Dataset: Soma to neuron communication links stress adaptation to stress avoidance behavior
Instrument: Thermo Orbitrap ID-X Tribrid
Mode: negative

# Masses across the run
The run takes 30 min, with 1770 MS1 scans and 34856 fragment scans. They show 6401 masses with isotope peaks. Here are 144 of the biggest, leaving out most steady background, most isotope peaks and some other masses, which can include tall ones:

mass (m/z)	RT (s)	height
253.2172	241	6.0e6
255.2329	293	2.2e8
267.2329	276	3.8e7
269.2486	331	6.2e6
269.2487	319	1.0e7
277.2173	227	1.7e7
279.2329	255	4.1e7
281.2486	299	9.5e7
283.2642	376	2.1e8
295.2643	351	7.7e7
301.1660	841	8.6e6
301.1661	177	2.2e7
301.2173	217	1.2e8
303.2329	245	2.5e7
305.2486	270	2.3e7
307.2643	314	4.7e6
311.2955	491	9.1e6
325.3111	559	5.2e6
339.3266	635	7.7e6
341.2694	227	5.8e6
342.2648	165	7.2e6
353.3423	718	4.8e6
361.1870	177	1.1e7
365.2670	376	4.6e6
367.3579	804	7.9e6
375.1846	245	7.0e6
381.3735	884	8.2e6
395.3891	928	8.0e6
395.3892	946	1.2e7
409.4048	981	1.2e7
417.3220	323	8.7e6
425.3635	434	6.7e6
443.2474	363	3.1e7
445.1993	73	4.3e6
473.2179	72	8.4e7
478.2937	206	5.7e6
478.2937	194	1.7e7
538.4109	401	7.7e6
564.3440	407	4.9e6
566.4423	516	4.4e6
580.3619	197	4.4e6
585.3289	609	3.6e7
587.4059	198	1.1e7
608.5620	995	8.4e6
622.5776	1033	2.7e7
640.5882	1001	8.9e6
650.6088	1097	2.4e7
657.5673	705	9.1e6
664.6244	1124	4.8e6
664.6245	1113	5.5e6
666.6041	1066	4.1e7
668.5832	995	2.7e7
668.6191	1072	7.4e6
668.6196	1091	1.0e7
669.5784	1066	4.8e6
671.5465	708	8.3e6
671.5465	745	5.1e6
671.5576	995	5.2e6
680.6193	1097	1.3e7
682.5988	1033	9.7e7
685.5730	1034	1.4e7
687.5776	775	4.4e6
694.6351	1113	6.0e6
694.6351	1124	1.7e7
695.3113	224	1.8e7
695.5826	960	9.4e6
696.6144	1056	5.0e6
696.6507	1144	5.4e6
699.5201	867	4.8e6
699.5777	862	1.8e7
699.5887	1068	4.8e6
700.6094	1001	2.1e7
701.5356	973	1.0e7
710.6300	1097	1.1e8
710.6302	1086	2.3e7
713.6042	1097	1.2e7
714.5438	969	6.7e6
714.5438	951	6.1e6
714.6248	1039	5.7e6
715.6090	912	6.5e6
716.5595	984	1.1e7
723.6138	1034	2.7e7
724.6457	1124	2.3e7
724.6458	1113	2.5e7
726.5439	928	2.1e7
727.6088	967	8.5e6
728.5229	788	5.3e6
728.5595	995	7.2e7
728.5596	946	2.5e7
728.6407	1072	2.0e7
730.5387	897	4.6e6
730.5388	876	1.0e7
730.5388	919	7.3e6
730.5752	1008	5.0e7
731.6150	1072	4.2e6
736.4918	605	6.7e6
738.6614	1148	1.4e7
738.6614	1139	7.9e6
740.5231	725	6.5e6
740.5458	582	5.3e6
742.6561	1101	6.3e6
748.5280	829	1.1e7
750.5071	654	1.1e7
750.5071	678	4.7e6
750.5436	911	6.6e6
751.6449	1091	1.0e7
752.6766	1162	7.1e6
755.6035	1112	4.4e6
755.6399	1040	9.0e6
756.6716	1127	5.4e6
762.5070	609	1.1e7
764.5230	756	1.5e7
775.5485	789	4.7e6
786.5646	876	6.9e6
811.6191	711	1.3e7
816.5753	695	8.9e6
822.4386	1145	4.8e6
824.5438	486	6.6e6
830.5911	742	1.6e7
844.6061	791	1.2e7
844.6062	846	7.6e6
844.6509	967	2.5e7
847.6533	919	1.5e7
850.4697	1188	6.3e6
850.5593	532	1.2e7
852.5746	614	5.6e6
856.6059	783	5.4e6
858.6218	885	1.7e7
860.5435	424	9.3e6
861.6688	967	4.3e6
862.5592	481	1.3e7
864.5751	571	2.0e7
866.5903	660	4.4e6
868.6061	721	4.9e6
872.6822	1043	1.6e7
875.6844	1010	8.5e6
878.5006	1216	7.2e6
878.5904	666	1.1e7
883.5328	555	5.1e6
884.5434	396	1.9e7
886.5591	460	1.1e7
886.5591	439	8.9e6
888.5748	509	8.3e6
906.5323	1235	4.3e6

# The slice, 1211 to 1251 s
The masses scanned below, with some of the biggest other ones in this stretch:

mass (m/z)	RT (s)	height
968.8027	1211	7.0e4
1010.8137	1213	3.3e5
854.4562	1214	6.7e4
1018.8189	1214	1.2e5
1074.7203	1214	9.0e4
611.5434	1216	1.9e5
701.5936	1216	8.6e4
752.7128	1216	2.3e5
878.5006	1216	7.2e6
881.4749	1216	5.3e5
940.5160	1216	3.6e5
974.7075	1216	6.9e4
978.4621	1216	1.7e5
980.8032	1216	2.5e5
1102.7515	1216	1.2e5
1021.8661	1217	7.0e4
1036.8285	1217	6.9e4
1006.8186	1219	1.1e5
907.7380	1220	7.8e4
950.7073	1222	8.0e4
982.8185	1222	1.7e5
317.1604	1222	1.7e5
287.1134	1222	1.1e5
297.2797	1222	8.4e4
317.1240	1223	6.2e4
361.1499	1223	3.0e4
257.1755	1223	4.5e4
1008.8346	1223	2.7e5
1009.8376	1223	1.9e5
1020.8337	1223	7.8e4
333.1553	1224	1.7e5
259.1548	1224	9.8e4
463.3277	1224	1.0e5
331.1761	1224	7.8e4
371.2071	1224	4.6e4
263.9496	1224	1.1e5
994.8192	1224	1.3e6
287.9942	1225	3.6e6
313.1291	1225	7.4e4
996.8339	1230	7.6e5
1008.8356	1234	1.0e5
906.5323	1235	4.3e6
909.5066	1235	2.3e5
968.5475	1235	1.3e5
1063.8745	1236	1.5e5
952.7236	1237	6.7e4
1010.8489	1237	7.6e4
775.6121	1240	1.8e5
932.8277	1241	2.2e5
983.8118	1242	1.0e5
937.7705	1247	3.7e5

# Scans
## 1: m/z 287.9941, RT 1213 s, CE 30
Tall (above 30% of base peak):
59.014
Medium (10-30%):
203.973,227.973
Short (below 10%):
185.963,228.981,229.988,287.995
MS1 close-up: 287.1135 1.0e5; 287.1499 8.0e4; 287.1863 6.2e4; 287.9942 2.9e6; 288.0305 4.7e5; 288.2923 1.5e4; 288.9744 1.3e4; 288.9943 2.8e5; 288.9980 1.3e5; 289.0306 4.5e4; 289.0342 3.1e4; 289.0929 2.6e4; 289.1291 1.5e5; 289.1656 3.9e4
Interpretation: Precursor loses C2H4O2 to 227.973. Tentative formulas, best first: C8H8N3O5P2-, score 0.66. Top candidate: [M-H]- of C8H9N3O5P2. If C8H8N3O5P2-: fragment formulas: 227.973 C6H4N3O3P2-, 203.973 C4H4N3O3P2-, 59.014 C2H3O2-. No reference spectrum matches.

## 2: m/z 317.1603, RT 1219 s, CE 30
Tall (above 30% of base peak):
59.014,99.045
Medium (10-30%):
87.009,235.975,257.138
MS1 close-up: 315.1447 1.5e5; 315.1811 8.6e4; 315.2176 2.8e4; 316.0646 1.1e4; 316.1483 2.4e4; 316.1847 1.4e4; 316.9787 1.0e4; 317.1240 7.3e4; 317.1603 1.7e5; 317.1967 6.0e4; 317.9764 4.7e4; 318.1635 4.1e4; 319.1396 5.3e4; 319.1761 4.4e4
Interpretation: Composition C15H25O7-; not identified further.
Peak assignments:
  59.014: C2H3O2-
  87.009: C3H3O3-
  99.045: C5H7O2-

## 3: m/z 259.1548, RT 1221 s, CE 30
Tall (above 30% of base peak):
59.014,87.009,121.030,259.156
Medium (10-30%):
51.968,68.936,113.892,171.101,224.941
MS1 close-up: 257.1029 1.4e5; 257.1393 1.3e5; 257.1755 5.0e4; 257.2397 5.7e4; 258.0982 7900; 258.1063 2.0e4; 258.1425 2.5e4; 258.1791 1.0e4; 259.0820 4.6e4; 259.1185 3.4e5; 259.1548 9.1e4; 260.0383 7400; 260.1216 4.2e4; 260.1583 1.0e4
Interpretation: Composition C13H23O5-; not identified further.
Peak assignments:
  59.014: C2H3O2-
  87.009: C3H3O3-
  121.030: C7H5O2-
  259.156: C13H23O5- (precursor)

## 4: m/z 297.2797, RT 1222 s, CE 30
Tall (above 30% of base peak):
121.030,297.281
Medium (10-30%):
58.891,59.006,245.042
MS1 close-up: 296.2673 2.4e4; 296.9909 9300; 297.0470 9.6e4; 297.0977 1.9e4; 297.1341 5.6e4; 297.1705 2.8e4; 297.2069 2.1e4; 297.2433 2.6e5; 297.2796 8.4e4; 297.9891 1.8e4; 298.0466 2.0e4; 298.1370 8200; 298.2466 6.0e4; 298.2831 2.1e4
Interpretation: Tentative composition C19H37O2-. The spectrum may be mixed.

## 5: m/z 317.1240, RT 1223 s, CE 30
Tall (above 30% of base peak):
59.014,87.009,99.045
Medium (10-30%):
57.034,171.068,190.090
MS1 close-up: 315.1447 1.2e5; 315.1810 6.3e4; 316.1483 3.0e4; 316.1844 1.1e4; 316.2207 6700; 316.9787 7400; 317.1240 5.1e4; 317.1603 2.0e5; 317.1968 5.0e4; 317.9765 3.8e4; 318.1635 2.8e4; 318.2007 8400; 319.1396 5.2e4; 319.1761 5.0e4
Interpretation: Composition C14H21O8-; not identified further.
Peak assignments:
  57.034: C3H5O-
  59.014: C2H3O2-
  87.009: C3H3O3-
  99.045: C5H7O2-

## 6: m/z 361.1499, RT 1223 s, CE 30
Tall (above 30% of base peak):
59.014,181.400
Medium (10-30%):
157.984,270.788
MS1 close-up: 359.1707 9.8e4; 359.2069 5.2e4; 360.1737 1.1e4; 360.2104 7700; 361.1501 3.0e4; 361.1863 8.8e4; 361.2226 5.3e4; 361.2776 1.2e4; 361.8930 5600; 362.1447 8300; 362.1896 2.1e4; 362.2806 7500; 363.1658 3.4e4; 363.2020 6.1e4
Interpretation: Tentative composition C16H25O9-. The spectrum may be mixed.
Peak assignments:
  59.014: C2H3O2-

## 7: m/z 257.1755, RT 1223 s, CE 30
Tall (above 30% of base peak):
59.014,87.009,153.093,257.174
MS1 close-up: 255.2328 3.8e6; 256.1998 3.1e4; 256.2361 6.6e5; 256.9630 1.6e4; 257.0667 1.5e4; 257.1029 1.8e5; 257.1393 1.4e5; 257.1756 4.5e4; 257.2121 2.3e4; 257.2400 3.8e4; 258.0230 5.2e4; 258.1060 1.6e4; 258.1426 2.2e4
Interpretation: Ion C14H25O4-, likely [M-H]- of C14H26O4; structure open. The spectrum may be mixed.
Peak assignments:
  59.014: C2H3O2-
  87.009: C3H3O3-
  153.093: C9H13O2-
  257.174: C14H25O4- (precursor)

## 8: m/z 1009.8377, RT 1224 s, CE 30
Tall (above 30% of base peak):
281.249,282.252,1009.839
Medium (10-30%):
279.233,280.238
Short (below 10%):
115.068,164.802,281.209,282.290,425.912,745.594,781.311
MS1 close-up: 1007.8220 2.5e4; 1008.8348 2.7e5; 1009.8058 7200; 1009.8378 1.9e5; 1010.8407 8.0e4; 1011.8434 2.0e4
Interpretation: Tentative composition C60H115NO8P-.

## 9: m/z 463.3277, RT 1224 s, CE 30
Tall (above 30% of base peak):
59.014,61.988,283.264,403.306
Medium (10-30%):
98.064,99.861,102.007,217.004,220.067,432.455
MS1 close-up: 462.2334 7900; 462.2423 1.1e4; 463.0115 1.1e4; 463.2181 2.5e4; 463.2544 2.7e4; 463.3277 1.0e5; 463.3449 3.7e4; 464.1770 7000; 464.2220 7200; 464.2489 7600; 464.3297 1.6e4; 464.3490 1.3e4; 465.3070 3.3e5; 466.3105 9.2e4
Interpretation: Tentative composition C24H47O8-. This ion alone may not settle the call.
Peak assignments:
  59.014: C2H3O2-
  283.264: C18H35O2-
  403.306: C22H43O6- (loss of C2H4O2)

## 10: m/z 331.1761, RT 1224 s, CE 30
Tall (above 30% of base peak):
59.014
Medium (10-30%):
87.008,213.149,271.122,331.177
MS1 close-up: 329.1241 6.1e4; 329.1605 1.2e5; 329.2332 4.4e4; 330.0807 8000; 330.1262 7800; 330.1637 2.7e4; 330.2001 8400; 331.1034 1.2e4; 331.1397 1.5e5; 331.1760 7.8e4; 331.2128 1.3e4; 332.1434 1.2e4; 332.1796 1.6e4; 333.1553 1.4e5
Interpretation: Composition C16H27O7-; not identified further.
Peak assignments:
  59.014: C2H3O2-
  87.008: C3H3O3-
  331.177: C16H27O7- (precursor)

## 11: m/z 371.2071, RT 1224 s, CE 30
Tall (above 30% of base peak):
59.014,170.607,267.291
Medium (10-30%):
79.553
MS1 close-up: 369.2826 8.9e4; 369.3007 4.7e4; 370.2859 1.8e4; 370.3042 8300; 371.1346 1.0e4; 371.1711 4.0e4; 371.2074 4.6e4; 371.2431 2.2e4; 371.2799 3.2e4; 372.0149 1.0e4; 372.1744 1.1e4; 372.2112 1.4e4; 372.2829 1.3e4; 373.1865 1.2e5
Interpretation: Composition C19H31O7-; not identified further. A better scan would help confirm this. The spectrum may be mixed.
Peak assignments:
  59.014: C2H3O2-

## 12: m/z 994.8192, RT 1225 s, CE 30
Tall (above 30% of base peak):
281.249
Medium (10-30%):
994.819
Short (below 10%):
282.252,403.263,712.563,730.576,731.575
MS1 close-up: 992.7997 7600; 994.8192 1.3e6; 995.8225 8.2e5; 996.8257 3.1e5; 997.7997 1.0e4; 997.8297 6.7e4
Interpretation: Ion C59H113NO8P-, likely [M-H]- of C59H114NO8P; structure open. Class: Glycerophospholipids.
Candidates for C59H114NO8P [M-H]-, with the chance of each:
  27% CCCCCCCCC=CCCCCCCCC(=O)OC(COC=CCCCCCCCCCCCCCCCC)COP(=O)(O)OCCNC(=O)CCCCCCCCCCCCCCCCC
  73% something else
Peak assignments:
  281.249: C18H33O2-
  712.563: C41H79NO6P-
  730.576: C41H81NO7P-
  994.819: C59H113NO8P- (precursor)

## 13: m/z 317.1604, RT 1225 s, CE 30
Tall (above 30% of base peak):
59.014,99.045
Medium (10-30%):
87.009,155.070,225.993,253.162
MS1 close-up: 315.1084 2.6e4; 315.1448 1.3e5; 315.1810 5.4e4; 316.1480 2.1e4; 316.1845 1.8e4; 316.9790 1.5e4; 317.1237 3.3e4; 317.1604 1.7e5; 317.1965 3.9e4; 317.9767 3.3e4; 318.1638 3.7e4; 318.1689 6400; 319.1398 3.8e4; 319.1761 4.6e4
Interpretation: Composition C15H25O7-; not identified further.
Peak assignments:
  59.014: C2H3O2-
  87.009: C3H3O3-
  99.045: C5H7O2-

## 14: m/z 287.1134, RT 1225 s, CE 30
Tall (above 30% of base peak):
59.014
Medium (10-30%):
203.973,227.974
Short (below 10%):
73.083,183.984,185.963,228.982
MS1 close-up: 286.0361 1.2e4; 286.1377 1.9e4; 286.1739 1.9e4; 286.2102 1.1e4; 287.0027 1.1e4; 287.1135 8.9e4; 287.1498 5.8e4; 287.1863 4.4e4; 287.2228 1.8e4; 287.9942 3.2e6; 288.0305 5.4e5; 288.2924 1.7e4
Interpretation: Composition C13H19O7-; not identified further. Possibly formed in the source.
Peak assignments:
  59.014: C2H3O2-

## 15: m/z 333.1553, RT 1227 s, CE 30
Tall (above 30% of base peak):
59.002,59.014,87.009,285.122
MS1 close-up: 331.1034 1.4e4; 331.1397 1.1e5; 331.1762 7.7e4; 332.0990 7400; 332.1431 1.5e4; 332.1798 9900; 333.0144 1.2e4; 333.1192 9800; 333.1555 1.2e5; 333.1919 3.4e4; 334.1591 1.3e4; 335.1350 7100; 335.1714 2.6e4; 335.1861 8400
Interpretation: Composition C15H25O8-; not identified further.
Peak assignments:
  59.014: C2H3O2-
  87.009: C3H3O3-

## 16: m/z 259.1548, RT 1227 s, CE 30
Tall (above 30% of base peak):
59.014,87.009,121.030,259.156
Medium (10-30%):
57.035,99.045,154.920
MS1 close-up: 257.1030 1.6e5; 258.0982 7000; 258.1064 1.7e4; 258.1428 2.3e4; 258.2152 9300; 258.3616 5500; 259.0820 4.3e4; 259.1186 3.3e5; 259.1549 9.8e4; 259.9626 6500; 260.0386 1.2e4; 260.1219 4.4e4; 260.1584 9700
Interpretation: Composition C13H23O5-; not identified further.
Peak assignments:
  57.035: C3H5O-
  59.014: C2H3O2-
  87.009: C3H3O3-
  99.045: C5H7O2-
  121.030: C7H5O2-
  259.156: C13H23O5- (precursor)

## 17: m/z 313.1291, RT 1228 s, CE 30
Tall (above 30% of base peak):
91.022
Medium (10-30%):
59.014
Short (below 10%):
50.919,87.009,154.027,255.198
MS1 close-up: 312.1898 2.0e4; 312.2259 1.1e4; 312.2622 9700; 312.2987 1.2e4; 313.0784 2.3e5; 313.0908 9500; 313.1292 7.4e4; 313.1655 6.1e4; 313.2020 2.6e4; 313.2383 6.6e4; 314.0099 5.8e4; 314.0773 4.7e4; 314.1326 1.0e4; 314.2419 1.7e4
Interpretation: Composition C15H21O7-; not identified further. This ion alone may not settle the call. Much of the strong signal is not assigned to this ion. The spectrum may be mixed.

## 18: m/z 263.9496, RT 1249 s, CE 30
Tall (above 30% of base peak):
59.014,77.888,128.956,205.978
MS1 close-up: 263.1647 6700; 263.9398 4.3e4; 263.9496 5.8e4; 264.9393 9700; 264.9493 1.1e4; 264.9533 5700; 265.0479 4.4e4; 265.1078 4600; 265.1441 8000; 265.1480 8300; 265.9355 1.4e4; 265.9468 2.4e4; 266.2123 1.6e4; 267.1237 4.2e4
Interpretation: Reads as inorganic or metal-containing ion.

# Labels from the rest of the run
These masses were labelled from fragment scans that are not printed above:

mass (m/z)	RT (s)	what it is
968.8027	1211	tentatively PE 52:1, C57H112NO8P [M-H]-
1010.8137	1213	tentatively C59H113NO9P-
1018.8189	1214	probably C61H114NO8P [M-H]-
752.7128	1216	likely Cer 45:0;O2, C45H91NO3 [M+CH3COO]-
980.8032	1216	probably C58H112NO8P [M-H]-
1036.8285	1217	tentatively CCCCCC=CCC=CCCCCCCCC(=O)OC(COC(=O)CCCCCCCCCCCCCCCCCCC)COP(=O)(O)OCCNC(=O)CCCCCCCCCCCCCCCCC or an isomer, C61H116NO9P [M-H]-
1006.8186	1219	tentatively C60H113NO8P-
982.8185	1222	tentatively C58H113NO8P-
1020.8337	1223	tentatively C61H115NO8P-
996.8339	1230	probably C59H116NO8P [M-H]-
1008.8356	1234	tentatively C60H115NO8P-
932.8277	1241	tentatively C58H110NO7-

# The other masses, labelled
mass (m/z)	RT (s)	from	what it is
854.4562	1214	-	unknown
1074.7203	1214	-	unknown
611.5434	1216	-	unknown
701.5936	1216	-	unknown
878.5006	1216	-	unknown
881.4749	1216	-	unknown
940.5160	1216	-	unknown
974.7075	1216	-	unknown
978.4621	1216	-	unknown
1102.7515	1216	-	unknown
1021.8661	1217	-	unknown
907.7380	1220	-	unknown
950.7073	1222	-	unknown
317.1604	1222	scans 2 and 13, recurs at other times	C15H25O7- (perhaps background, or a peak's tail)
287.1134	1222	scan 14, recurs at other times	probably C13H19O7- (perhaps background, or a peak's tail)
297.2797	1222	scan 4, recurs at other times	tentatively C19H37O2- (the spectrum may be mixed) (perhaps background, or a peak's tail)
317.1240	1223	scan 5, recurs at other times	C14H21O8- (perhaps background, or a peak's tail)
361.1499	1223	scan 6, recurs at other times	tentatively C16H25O9- (the spectrum may be mixed) (perhaps background, or a peak's tail)
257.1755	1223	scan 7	probably C14H26O4 [M-H]- (the spectrum may be mixed)
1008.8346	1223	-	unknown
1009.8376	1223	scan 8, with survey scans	probably an isotope peak of 1008.8346
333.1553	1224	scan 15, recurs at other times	C15H25O8- (perhaps background, or a peak's tail)
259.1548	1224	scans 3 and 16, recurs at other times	C13H23O5- (perhaps background, or a peak's tail)
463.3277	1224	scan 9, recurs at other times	tentatively C24H47O8- (perhaps background, or a peak's tail)
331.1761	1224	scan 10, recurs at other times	C16H27O7- (perhaps background, or a peak's tail)
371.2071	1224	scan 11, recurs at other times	probably C19H31O7- (the spectrum may be mixed) (perhaps background, or a peak's tail)
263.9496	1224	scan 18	probably an inorganic or metal-containing ion
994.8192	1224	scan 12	probably C59H114NO8P [M-H]-
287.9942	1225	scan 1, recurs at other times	unknown (perhaps background, or a peak's tail)
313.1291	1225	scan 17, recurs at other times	probably C15H21O7- (the spectrum may be mixed) (perhaps background, or a peak's tail)
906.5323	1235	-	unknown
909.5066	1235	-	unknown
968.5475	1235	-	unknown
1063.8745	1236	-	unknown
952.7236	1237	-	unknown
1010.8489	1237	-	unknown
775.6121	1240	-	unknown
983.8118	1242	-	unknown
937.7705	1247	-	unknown